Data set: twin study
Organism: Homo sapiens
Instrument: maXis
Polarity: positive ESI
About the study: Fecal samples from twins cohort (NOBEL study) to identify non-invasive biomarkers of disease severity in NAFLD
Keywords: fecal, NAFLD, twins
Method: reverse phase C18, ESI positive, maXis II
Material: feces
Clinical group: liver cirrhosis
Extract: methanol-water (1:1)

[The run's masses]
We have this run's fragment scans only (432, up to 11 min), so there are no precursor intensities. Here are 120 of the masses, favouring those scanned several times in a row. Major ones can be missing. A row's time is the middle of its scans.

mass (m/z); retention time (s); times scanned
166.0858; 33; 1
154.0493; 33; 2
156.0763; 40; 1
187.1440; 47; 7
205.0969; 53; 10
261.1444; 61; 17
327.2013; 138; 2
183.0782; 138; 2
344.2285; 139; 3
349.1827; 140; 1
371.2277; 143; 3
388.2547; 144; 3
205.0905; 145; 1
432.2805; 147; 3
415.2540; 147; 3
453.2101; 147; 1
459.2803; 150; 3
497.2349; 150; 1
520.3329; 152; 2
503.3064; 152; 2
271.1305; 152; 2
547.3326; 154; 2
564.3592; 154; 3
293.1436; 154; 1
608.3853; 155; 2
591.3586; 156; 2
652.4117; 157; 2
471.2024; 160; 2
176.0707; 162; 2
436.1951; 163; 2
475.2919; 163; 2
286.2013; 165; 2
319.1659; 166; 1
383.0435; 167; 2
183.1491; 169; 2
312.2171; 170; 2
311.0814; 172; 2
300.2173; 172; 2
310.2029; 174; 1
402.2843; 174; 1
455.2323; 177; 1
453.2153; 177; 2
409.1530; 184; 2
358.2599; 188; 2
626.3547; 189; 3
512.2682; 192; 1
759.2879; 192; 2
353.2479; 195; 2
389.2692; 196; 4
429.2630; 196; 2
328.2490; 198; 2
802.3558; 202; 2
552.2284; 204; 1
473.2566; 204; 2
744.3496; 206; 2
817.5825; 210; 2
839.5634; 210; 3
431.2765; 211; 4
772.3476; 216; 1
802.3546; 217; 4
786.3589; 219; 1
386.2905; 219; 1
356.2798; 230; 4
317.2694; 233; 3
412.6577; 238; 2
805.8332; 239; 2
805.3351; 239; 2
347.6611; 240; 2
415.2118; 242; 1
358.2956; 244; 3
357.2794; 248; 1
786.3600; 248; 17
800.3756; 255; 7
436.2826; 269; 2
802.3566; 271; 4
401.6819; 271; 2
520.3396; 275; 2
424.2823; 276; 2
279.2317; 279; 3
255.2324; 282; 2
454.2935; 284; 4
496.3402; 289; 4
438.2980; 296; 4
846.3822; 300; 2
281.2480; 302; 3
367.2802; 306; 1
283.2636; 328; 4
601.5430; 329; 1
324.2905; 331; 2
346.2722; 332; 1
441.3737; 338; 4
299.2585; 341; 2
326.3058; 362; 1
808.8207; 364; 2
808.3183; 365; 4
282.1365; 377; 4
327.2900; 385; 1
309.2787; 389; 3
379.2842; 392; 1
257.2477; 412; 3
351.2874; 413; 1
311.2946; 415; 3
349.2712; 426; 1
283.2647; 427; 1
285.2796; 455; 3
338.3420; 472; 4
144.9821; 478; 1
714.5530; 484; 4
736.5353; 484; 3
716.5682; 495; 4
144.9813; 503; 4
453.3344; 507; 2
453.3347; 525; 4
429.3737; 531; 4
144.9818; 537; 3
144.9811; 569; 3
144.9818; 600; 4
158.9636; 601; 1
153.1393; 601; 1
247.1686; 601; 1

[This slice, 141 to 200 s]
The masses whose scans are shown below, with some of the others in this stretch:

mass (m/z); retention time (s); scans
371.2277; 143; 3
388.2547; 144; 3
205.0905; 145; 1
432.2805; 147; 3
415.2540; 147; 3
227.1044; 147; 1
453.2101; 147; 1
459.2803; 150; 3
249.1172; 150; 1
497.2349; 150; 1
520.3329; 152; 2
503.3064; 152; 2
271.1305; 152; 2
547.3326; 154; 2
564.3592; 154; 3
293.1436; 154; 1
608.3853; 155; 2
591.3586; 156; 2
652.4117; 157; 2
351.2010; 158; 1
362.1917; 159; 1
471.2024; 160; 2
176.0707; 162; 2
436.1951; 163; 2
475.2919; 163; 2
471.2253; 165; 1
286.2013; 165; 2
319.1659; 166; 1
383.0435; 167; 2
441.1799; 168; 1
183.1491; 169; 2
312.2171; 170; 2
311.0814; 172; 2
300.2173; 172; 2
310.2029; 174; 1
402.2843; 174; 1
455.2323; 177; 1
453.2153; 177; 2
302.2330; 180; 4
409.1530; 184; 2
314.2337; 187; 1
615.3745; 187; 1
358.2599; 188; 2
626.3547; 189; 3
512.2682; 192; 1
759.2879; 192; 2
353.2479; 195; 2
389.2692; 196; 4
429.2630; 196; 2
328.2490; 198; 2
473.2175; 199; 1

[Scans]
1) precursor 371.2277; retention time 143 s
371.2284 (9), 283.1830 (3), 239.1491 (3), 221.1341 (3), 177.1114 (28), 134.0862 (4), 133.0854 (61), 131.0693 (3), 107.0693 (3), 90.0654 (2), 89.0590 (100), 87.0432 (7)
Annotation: Ion formula C16H35O9+; adduct and structure open. (p = 0.99). Likely class: Organooxygen compounds.
Peak formulas, by exact mass:
- 371.2284 C16H35O9+ (precursor)
- 177.1114 C8H17O4+
- 133.0854 C6H13O3+
- 89.0590 C4H9O2+
- 87.0432 C4H7O2+

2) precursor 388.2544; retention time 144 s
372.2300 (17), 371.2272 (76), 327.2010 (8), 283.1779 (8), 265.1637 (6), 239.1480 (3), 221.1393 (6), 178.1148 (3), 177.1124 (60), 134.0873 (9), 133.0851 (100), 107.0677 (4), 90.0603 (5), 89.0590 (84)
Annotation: [M+NH4]+ of C16H34O9, probably Octaethylene glycol, OCCOCCOCCOCCOCCOCCOCCOCCO. (p = 0.90). Likely class: Organooxygen compounds.
Possible structures for C16H34O9 [M+NH4]+ (probability):
- Octaethylene glycol, OCCOCCOCCOCCOCCOCCOCCOCCO, p=0.90
- something else, p=0.10
Peak formulas, by exact mass:
- 371.2272 C16H35O9+
- 327.2010 C14H31O8+ (*OCCOCCOCCOCCOCCOCCOCCO)
- 177.1124 C8H17O4+ (*CCOCCOCCOCCO)
- 133.0851 C6H13O3+ (*CCOCCOCCO)
- 89.0590 C4H9O2+ (*CCOCCO)

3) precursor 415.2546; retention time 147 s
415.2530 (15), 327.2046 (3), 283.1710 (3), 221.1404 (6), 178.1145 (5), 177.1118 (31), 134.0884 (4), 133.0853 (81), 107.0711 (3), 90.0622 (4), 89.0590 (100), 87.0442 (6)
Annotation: [M+H]+, C18H38O10, OCCOCCOCCOCCOCCOCCOCCOCCOCCO, Nonaethylene glycol [level 2].
Peak formulas, by exact mass:
- 415.2530 C18H39O10+ (precursor)
- 177.1118 C8H17O4+ (*CCOCCOCCOCCO)
- 133.0853 C6H13O3+ (*CCOCCOCCO)
- 107.0711 C4H11O3+ (*OCCOCCO)
- 89.0590 C4H9O2+ (*CCOCCO)
- 87.0442 C4H7O2+

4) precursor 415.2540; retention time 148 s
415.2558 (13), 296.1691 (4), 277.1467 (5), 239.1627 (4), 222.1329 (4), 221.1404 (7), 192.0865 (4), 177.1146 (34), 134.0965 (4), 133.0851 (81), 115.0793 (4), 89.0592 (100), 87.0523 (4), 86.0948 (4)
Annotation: [M+H]+ of C18H38O10, probably Nonaethylene glycol, OCCOCCOCCOCCOCCOCCOCCOCCOCCO. A better scan would help confirm this. (p = 0.76).
Possible structures for C18H38O10 [M+H]+ (probability):
- Nonaethylene glycol, OCCOCCOCCOCCOCCOCCOCCOCCOCCO, p=0.76
- OCCOCCOCCOCCOCCOCC(O)CCC(CO)(CO)CO, p=0.04
- OCCOCCOCCOCC(COCCO)COCCOCCOCCO, p=0.04
- something else, p=0.16
Peak formulas, by exact mass:
- 415.2558 C18H39O10+ (precursor)
- 133.0851 C6H13O3+ (*CCOCCOCCO)
- 89.0592 C4H9O2+ (*CCOCCO)

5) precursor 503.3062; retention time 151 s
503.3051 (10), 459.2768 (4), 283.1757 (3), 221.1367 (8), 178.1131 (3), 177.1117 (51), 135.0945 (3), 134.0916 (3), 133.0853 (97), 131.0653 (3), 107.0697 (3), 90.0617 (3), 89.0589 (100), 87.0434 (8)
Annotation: Neutral formula C22H46O12 ([M+H]+); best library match undecaethylene glycol, SMILES OCCOCCOCCOCCOCCOCCOCCOCCOCCOCCOCCO. Compound class: Organic oxygen compounds / Organooxygen compounds.
Peak formulas, by exact mass:
- 503.3051 C22H47O12+ (precursor)
- 283.1757 C12H27O7+ (*OCCOCCOCCOCCOCCOCCO)
- 177.1117 C8H17O4+ (*CCOCCOCCOCCO)
- 133.0853 C6H13O3+ (*CCOCCOCCO)
- 107.0697 C4H11O3+ (*OCCOCCO)
- 89.0589 C4H9O2+ (*CCOCCO)
- 87.0434 C4H7O2+

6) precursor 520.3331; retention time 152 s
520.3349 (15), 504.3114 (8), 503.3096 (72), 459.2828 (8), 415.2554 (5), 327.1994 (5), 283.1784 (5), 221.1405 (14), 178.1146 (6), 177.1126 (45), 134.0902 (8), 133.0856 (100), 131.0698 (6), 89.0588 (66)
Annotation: Comes out with scan 5, and the two masses fit one molecule, C22H46O12, as [M+H]+ there and [M+NH4]+ here. [M+NH4]+ of C22H46O12, probably undecaethylene glycol, OCCOCCOCCOCCOCCOCCOCCOCCOCCOCCOCCO. (p = 0.84). Likely class: Organooxygen compounds.
Possible structures for C22H46O12 [M+NH4]+ (probability):
- undecaethylene glycol, OCCOCCOCCOCCOCCOCCOCCOCCOCCOCCOCCO, p=0.84
- something else, p=0.16
Peak formulas, by exact mass:
- 520.3349 C22H50NO12+ (precursor)
- 327.1994 C14H31O8+ (*OCCOCCOCCOCCOCCOCCOCCO)
- 221.1405 C13H19NO2+•
- 177.1126 C8H17O4+ (*CCOCCOCCOCCO)
- 133.0856 C6H13O3+ (*CCOCCOCCO)
- 131.0698 C6H11O3+
- 89.0588 C4H9O2+ (*CCOCCO)

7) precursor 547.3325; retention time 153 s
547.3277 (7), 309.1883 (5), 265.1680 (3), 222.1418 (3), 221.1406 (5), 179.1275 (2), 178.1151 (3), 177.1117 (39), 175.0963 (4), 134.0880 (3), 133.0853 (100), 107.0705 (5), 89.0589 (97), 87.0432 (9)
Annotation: Ion formula C24H51O13+; adduct and structure open. (p = 0.99). Likely class: Organooxygen compounds.
Peak formulas, by exact mass:
- 547.3277 C24H51O13+ (precursor)
- 177.1117 C8H17O4+
- 175.0963 C8H15O4+
- 133.0853 C6H13O3+
- 107.0705 C4H11O3+
- 89.0589 C4H9O2+
- 87.0432 C4H7O2+

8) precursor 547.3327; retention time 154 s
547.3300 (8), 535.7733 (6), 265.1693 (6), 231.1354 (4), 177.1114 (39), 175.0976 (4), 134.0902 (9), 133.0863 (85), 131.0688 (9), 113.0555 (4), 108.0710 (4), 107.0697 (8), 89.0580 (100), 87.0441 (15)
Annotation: Ion formula C24H51O13+; adduct and structure open. (p = 0.96). Likely class: Organooxygen compounds. A better scan would help confirm this.
Peak formulas, by exact mass:
- 547.3300 C24H51O13+ (precursor)
- 177.1114 C8H17O4+
- 133.0863 C6H13O3+
- 107.0697 C4H11O3+
- 87.0441 C4H7O2+

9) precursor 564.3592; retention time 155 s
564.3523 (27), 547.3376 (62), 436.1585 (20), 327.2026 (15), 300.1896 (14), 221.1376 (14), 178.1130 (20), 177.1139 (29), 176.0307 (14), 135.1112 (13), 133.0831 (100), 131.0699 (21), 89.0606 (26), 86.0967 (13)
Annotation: Ion formula C24H54NO13+; adduct and structure open.

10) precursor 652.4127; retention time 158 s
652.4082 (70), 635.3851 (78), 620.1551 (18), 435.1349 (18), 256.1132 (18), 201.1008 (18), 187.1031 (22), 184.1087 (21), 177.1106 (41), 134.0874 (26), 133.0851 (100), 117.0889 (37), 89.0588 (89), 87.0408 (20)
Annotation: [M+NH4]+ of C28H58O15, probably HO-PEG14-OH, OCCOCCOCCOCCOCCOCCOCCOCCOCCOCCOCCOCCOCCOCCO.

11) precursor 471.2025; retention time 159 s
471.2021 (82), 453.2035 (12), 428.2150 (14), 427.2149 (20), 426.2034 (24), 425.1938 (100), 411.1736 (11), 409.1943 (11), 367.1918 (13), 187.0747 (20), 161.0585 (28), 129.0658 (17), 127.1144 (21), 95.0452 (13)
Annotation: Tentatively Limonin, CC1(C)OC2CC(=O)OCC23C1CC(=O)C1(C)C3CCC2(C)C(c3ccoc3)OC(=O)C3OC321 (C26H30O8, [M+H]+). (p = 0.58). Likely class: Steroids and steroid derivatives.
Possible structures for C26H30O8 [M+H]+ (probability):
- Limonin, CC1(C)OC2CC(=O)OCC23C1CC(=O)C1(C)C3CCC2(C)C(c3ccoc3)OC(=O)C3OC321, p=0.58
- CC1(C)OC2CC(=O)OCC23C1CC(=O)C1(C)C3CCC2(C)C(c3ccco3)OC(=O)C3OC321, p=0.08
- CC1(C)OC2CCC(=O)OC23C1CC(=O)C1(C)C3CCC2(C)C(c3ccoc3)OC(=O)C3OC321, p=0.07
- CC1(O)CC2CC(=O)OCC23C1CC(=O)C1(C)C3CCC2(C)C(c3ccoc3)OC(=O)C3OC321, p=0.04
- CC1(C)OC2CC(=O)OCC23C1C(=O)CC1(C)C3CCC2(C)C(c3ccoc3)OC(=O)C3OC321, p=0.04
- something else, p=0.19
Peak formulas, by exact mass:
- 471.2021 C26H31O8+ (precursor)
- 426.2034 C25H30O6+•
- 425.1938 C25H29O6+
- 367.1918 C23H27O4+
- 187.0747 C12H11O2+
- 161.0585 C10H9O2+

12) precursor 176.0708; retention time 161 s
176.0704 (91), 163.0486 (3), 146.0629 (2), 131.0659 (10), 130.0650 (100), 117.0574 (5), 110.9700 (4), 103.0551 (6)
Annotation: [M+H]+ of C10H9NO2, probably Indole-3-acetic acid, O=C(O)Cc1c[nH]c2ccccc12. (p = 0.71). Likely class: Indoles and derivatives.
Possible structures for C10H9NO2 [M+H]+ (probability):
- Indole-3-acetic acid, O=C(O)Cc1c[nH]c2ccccc12, p=0.71
- something else, p=0.29
Peak formulas, by exact mass:
- 176.0704 C10H10NO2+ (precursor)
- 130.0650 C9H8N+ indolylmethyl (quinolinium)

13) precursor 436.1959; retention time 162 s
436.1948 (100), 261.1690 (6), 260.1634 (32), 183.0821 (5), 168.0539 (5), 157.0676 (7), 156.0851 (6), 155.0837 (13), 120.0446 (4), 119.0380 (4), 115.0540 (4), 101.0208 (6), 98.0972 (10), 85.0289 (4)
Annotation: Tentatively Propranolol glucuronide, CC(C)NCC(COc1cccc2ccccc12)OC1OC(C(=O)O)C(O)C(O)C1O or a related isomer (C22H29NO8, [M+H]+).

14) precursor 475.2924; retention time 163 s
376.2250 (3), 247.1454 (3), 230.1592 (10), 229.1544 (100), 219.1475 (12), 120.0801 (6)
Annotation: Best ion formula, uncertain: C25H39N4O5+. (p = 0.66).
Peak formulas, by exact mass:
- 229.1544 C11H21N2O3+
- 120.0801 C8H10N+

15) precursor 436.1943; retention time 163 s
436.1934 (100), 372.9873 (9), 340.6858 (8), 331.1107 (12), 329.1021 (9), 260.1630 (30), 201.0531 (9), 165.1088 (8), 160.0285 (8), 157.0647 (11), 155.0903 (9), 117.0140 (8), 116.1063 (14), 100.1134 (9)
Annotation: Mass differences fit C6H8O6 to 260.1630. No confident formula. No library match.

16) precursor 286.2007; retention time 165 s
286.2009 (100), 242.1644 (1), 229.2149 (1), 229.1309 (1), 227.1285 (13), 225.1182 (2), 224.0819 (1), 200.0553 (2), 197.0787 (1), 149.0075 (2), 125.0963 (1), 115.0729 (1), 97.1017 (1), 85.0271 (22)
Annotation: Ion formula C15H28NO4+; adduct and structure open.

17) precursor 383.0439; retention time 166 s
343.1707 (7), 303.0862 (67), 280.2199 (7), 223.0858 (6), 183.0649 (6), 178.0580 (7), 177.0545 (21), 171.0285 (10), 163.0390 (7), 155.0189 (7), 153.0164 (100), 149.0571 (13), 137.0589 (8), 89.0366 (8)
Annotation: Best ion formula, uncertain: C16H15O9S+. Some main peaks are unassigned, so the spectrum may be mixed.

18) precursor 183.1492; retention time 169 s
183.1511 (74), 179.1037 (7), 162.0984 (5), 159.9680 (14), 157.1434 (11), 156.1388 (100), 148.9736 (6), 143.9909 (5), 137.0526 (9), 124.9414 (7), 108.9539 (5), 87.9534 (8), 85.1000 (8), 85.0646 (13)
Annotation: Mass differences fit HCN to 156.1388. Low-mass fragments fit 156.1388 C9H18NO+. Tentative formulas, best first: C10H19N2O+, score 0.09. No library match.

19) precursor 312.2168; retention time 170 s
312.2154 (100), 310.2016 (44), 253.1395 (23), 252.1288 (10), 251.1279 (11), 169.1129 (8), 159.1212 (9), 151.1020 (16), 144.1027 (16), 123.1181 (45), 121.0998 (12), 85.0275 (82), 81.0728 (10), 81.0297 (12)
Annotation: Best ion formula, uncertain: C17H30NO4+. A better scan would help confirm this.

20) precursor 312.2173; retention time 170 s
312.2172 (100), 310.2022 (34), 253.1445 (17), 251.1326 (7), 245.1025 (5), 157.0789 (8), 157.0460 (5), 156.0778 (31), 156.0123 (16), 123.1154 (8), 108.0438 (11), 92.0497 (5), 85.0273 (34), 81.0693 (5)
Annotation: Best ion formula, uncertain: C17H30NO4+.

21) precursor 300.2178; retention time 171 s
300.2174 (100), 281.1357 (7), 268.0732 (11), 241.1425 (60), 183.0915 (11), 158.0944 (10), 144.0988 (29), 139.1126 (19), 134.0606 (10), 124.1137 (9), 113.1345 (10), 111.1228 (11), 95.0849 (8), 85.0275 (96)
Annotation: A weak lead: CAR 9:1, C16H29NO4, [M+H]+. (p = 0.59).
Peak formulas, by exact mass:
- 300.2174 C16H30NO4+ (precursor)
- 241.1425 C13H21O4+
- 134.0606 C8H8NO+
- 95.0849 C7H11+
- 85.0275 C4H5O2+

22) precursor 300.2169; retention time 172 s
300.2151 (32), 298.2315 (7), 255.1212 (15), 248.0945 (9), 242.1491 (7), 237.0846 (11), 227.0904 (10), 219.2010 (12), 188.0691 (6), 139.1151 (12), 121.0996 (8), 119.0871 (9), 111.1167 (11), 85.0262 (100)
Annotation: Ion formula C16H30NO4+; adduct and structure open. A better scan would help confirm this. Some main peaks are unassigned, so the spectrum may be mixed.

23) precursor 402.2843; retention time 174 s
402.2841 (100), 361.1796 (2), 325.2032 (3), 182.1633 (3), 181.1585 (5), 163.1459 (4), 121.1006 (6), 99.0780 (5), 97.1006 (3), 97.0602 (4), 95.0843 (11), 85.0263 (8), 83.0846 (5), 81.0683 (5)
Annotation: Low-mass fragments fit 121.1006 C9H13+, 97.1006 C7H13+, 83.0846 C6H11+. No confident formula. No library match.

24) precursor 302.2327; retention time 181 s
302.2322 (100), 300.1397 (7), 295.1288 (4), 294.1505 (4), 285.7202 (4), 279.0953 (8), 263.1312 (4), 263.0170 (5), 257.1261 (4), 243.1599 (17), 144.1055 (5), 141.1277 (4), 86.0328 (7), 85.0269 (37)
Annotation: Best ion formula, uncertain: C16H32NO4+.

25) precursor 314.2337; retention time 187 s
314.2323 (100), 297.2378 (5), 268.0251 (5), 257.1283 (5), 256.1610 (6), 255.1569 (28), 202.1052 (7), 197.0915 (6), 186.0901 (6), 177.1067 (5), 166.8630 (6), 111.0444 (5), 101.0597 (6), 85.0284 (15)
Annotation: Level 3: CAR 10:1 | C17H31NO4 | [M+H]+.
Peak formulas, by exact mass:
- 314.2323 C17H32NO4+ (precursor)
- 111.0444 C6H7O2+
- 101.0597 C5H9O2+
- 85.0284 C4H5O2+

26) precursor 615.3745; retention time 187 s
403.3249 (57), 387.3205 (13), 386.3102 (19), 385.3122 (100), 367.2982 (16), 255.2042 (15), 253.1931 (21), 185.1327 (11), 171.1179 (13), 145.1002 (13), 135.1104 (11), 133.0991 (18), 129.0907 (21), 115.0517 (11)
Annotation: Low-mass fragments fit 145.1002 C11H13+. No confident formula. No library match.

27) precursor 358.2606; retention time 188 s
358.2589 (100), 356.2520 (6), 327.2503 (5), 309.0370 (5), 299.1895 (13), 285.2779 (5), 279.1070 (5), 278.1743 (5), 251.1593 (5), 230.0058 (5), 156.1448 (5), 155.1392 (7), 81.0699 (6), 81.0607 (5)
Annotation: Low-mass fragments fit 81.0699 C6H9+. No confident formula. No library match.

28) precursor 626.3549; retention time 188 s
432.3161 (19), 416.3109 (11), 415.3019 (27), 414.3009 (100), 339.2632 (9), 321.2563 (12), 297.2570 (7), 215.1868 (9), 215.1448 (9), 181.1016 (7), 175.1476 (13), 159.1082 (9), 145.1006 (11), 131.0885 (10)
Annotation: Likely formula C32H51NO11 ([M+H]+, ion C32H52NO11+). (p = 0.81). Likely class: Steroids and steroid derivatives.
Possible structures for C32H51NO11 [M+H]+ (probability):
- Glycochenodeoxycholic acid 3-glucuronide, CC(CCC(=O)NCC(=O)O)C1CCC2C3C(O)CC4CC(OC5OC(C(=O)O)C(O)C(O)C5O)CCC4(C)C3CCC12C, p=0.29
- CC(CCC(=O)NCC(=O)O)C1CCC2C3CCC4CC(OC5OC(C(=O)O)C(O)C(O)C5O)CCC4(C)C3CC(O)C12C (in silico), p=0.09
- something else, p=0.62
Peak formulas, by exact mass:
- 414.3009 C26H40NO3+
- 321.2563 C24H33+
- 297.2570 C22H33+
- 181.1016 C14H13+
- 175.1476 C13H19+
- 145.1006 C11H13+

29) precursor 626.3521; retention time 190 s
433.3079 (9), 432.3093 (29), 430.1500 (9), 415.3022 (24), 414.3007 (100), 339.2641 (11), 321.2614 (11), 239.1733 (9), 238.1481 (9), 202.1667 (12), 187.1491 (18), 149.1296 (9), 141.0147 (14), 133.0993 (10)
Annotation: Likely formula C32H51NO11 ([M+H]+, ion C32H52NO11+). (p = 0.83). Likely class: Steroids and steroid derivatives.
Peak formulas, by exact mass:
- 433.3079 C30H41O2+
- 432.3093 C26H42NO4+
- 414.3007 C26H40NO3+
- 321.2614 C17H37O5+

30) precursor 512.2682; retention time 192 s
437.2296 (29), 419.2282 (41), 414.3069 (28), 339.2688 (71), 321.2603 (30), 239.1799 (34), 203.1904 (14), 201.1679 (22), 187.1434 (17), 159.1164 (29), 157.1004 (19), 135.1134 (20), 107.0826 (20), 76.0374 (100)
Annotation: Best ion formula, uncertain: C26H42NO7S+.

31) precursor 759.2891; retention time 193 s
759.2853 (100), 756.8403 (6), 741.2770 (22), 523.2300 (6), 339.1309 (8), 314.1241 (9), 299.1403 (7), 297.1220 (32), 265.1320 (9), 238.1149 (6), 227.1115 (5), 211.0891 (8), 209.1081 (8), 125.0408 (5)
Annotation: Mass differences fit H2O to 741.2770. No confident formula. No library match.

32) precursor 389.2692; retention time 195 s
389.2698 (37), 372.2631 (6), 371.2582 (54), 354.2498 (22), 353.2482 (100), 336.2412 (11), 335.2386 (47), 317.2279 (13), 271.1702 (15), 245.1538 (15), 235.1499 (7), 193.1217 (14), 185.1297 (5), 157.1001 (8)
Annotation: Ion formula C24H37O4+; adduct and structure open. (p = 0.98). Likely class: Steroids and steroid derivatives. A better scan would help confirm this.
Possible structures (probability):
- 3,12-Diketocholanic acid, CC(CCC(=O)O)C1CCC2C3CCC4CC(=O)CCC4(C)C3CC(=O)C12C as [M+H]+, p=0.24
- 7-Ketodeoxycholic acid, CC(CCC(=O)O)C1CCC2C3C(=O)CC4CC(O)CCC4(C)C3CC(O)C12C as [M+H-H2O]+, p=0.07
- 3beta-Hydroxy-11-oxo-5beta-chol-8-en-24-oic Acid, CC(CCC(=O)O)C1CCC2C3=C(C(=O)CC21C)C1(C)CCC(O)CC1CC3 as [M+H]+, p=0.06
- 3alpha-Hydroxy-15-oxo-5beta-chol-8-en-24-oic Acid, CC(CCC(=O)O)C1CC(=O)C2C3=C(CCC21C)C1(C)CCC(O)CC1CC3 as [M+H]+, p=0.06
- something else, p=0.57
Peak formulas, by exact mass:
- 389.2698 C24H37O4+ (precursor)
- 371.2582 C24H35O3+
- 353.2482 C24H33O2+
- 271.1702 C18H23O2+
- 245.1538 C16H21O2+
- 193.1217 C12H17O2+
- 157.1001 C12H13+

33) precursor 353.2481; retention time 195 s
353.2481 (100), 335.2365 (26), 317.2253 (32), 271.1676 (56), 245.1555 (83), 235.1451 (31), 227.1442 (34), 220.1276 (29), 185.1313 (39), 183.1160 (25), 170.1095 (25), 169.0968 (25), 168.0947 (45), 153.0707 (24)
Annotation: Best ion formula, uncertain: C24H33O2+. Possibly formed in the source.

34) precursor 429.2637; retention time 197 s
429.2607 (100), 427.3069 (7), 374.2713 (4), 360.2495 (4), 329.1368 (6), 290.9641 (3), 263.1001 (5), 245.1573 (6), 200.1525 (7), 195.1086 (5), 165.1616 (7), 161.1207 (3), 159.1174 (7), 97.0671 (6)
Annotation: Best ion formula, uncertain: C26H37O5+.

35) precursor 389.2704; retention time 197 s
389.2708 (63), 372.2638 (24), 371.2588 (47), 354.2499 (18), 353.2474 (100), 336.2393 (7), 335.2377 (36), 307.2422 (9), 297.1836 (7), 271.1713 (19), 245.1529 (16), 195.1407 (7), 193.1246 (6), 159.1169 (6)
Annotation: Mass differences fit H2O to 371.2588, 2 H2O to 353.2474, 3 H2O to 335.2377. Tentative formulas, best first: C24H37O4+, score 0.79. Assuming C24H37O4+: assigned product ions: 371.2588 C24H35O3+, 353.2474 C24H33O2+, 335.2377 C24H31O+, 307.2422 C23H31+, 245.1529 C16H21O2+, 159.1169 C12H15+. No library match.

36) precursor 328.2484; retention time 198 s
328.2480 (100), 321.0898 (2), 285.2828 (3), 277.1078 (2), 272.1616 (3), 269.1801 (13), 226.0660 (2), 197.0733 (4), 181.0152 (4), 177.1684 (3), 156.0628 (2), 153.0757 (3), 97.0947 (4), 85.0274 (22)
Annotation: Best ion formula, uncertain: C18H34NO4+.

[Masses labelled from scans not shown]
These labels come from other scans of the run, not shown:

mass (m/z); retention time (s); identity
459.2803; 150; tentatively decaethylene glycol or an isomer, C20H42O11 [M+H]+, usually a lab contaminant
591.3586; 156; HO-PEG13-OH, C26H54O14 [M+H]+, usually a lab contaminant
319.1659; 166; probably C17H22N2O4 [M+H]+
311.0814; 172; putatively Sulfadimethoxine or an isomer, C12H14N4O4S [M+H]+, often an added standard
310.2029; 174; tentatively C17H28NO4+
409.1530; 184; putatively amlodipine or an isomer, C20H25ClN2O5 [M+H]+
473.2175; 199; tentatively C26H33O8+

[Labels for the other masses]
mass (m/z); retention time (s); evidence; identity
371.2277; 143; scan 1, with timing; probably [M+H]+ of the molecule that gives 388.2547 (likely Octaethylene glycol), usually a lab contaminant
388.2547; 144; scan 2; likely Octaethylene glycol, C16H34O9 [M+NH4]+, usually a lab contaminant
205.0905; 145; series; likely an ethoxylated polymer, one of a series with steps of C2H4O
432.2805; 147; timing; probably [M+NH4]+ of the molecule that gives 415.2540 (putatively Nonaethylene glycol), usually a lab contaminant
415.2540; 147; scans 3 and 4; putatively Nonaethylene glycol, C18H38O10 [M+H]+, usually a lab contaminant
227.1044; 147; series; likely an ethoxylated polymer, one of a series with steps of C2H4O
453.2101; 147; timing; probably [M+K]+ of the molecule that gives 415.2540 (putatively Nonaethylene glycol), usually a lab contaminant
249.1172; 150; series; likely an ethoxylated polymer, one of a series with steps of C2H4O
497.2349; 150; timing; probably [M+K]+ of the molecule that gives 459.2803 (tentatively decaethylene glycol or an isomer), usually a lab contaminant
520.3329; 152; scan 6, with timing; probably [M+NH4]+ of the molecule that gives 503.3064 (putatively undecaethylene glycol), usually a lab contaminant
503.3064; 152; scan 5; putatively undecaethylene glycol, C22H46O12 [M+H]+, usually a lab contaminant
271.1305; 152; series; likely an ethoxylated polymer, one of a series with steps of C2H4O
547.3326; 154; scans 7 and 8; C24H51O13+, in a PEG-type series, so probably a contaminant
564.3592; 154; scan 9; probably C24H54NO13+
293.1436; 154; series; likely an ethoxylated polymer, one of a series with steps of C2H4O
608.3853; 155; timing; probably [M+NH4]+ of the molecule that gives 591.3586 (HO-PEG13-OH), usually a lab contaminant
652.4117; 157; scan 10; likely HO-PEG14-OH, C28H58O15 [M+NH4]+, usually a lab contaminant
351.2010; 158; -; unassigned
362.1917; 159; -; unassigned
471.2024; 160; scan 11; tentatively Limonin, C26H30O8 [M+H]+
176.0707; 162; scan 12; likely Indole-3-acetic acid, C10H9NO2 [M+H]+
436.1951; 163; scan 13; tentatively Propranolol glucuronide or an isomer, C22H29NO8 [M+H]+
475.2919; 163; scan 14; tentatively C25H39N4O5+
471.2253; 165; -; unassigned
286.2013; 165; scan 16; probably C15H28NO4+
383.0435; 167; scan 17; tentatively C16H15O9S+ (the spectrum may be mixed)
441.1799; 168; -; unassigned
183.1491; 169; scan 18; unassigned
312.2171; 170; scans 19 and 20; tentatively C17H30NO4+
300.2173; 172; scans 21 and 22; tentatively CAR 9:1, C16H29NO4 [M+H]+
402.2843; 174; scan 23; unassigned
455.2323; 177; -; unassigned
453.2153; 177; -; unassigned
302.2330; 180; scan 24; tentatively C16H32NO4+
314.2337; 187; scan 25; CAR 10:1, C17H31NO4 [M+H]+
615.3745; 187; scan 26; unassigned
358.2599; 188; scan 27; unassigned
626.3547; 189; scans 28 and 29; probably C32H51NO11 [M+H]+
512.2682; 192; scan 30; tentatively C26H42NO7S+
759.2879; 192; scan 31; unassigned
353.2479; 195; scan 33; tentatively C24H33O2+
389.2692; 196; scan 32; probably C24H37O4+
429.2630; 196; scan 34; tentatively C26H37O5+
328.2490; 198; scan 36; tentatively C18H34NO4+

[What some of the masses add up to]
- At 144 s, 2 masses probably come from one molecule, likely Octaethylene glycol (C16H34O9), usually a lab contaminant: 388.2547 [M+NH4]+ and 371.2277 [M+H]+.
- At 147 s, 3 masses probably come from one molecule, putatively Nonaethylene glycol (C18H38O10), usually a lab contaminant: 415.2540 [M+H]+, 432.2805 [M+NH4]+ and 453.2101 [M+K]+.
- At 150 s, 2 masses probably come from one molecule, tentatively decaethylene glycol or an isomer (C20H42O11), usually a lab contaminant: 459.2803 [M+H]+ and 497.2349 [M+K]+.
- At 152 s, 2 masses probably come from one molecule, putatively undecaethylene glycol (C22H46O12), usually a lab contaminant: 503.3064 [M+H]+ and 520.3329 [M+NH4]+.
- At 156 s, 2 masses probably come from one molecule, HO-PEG13-OH (C26H54O14), usually a lab contaminant: 591.3586 [M+H]+ and 608.3853 [M+NH4]+.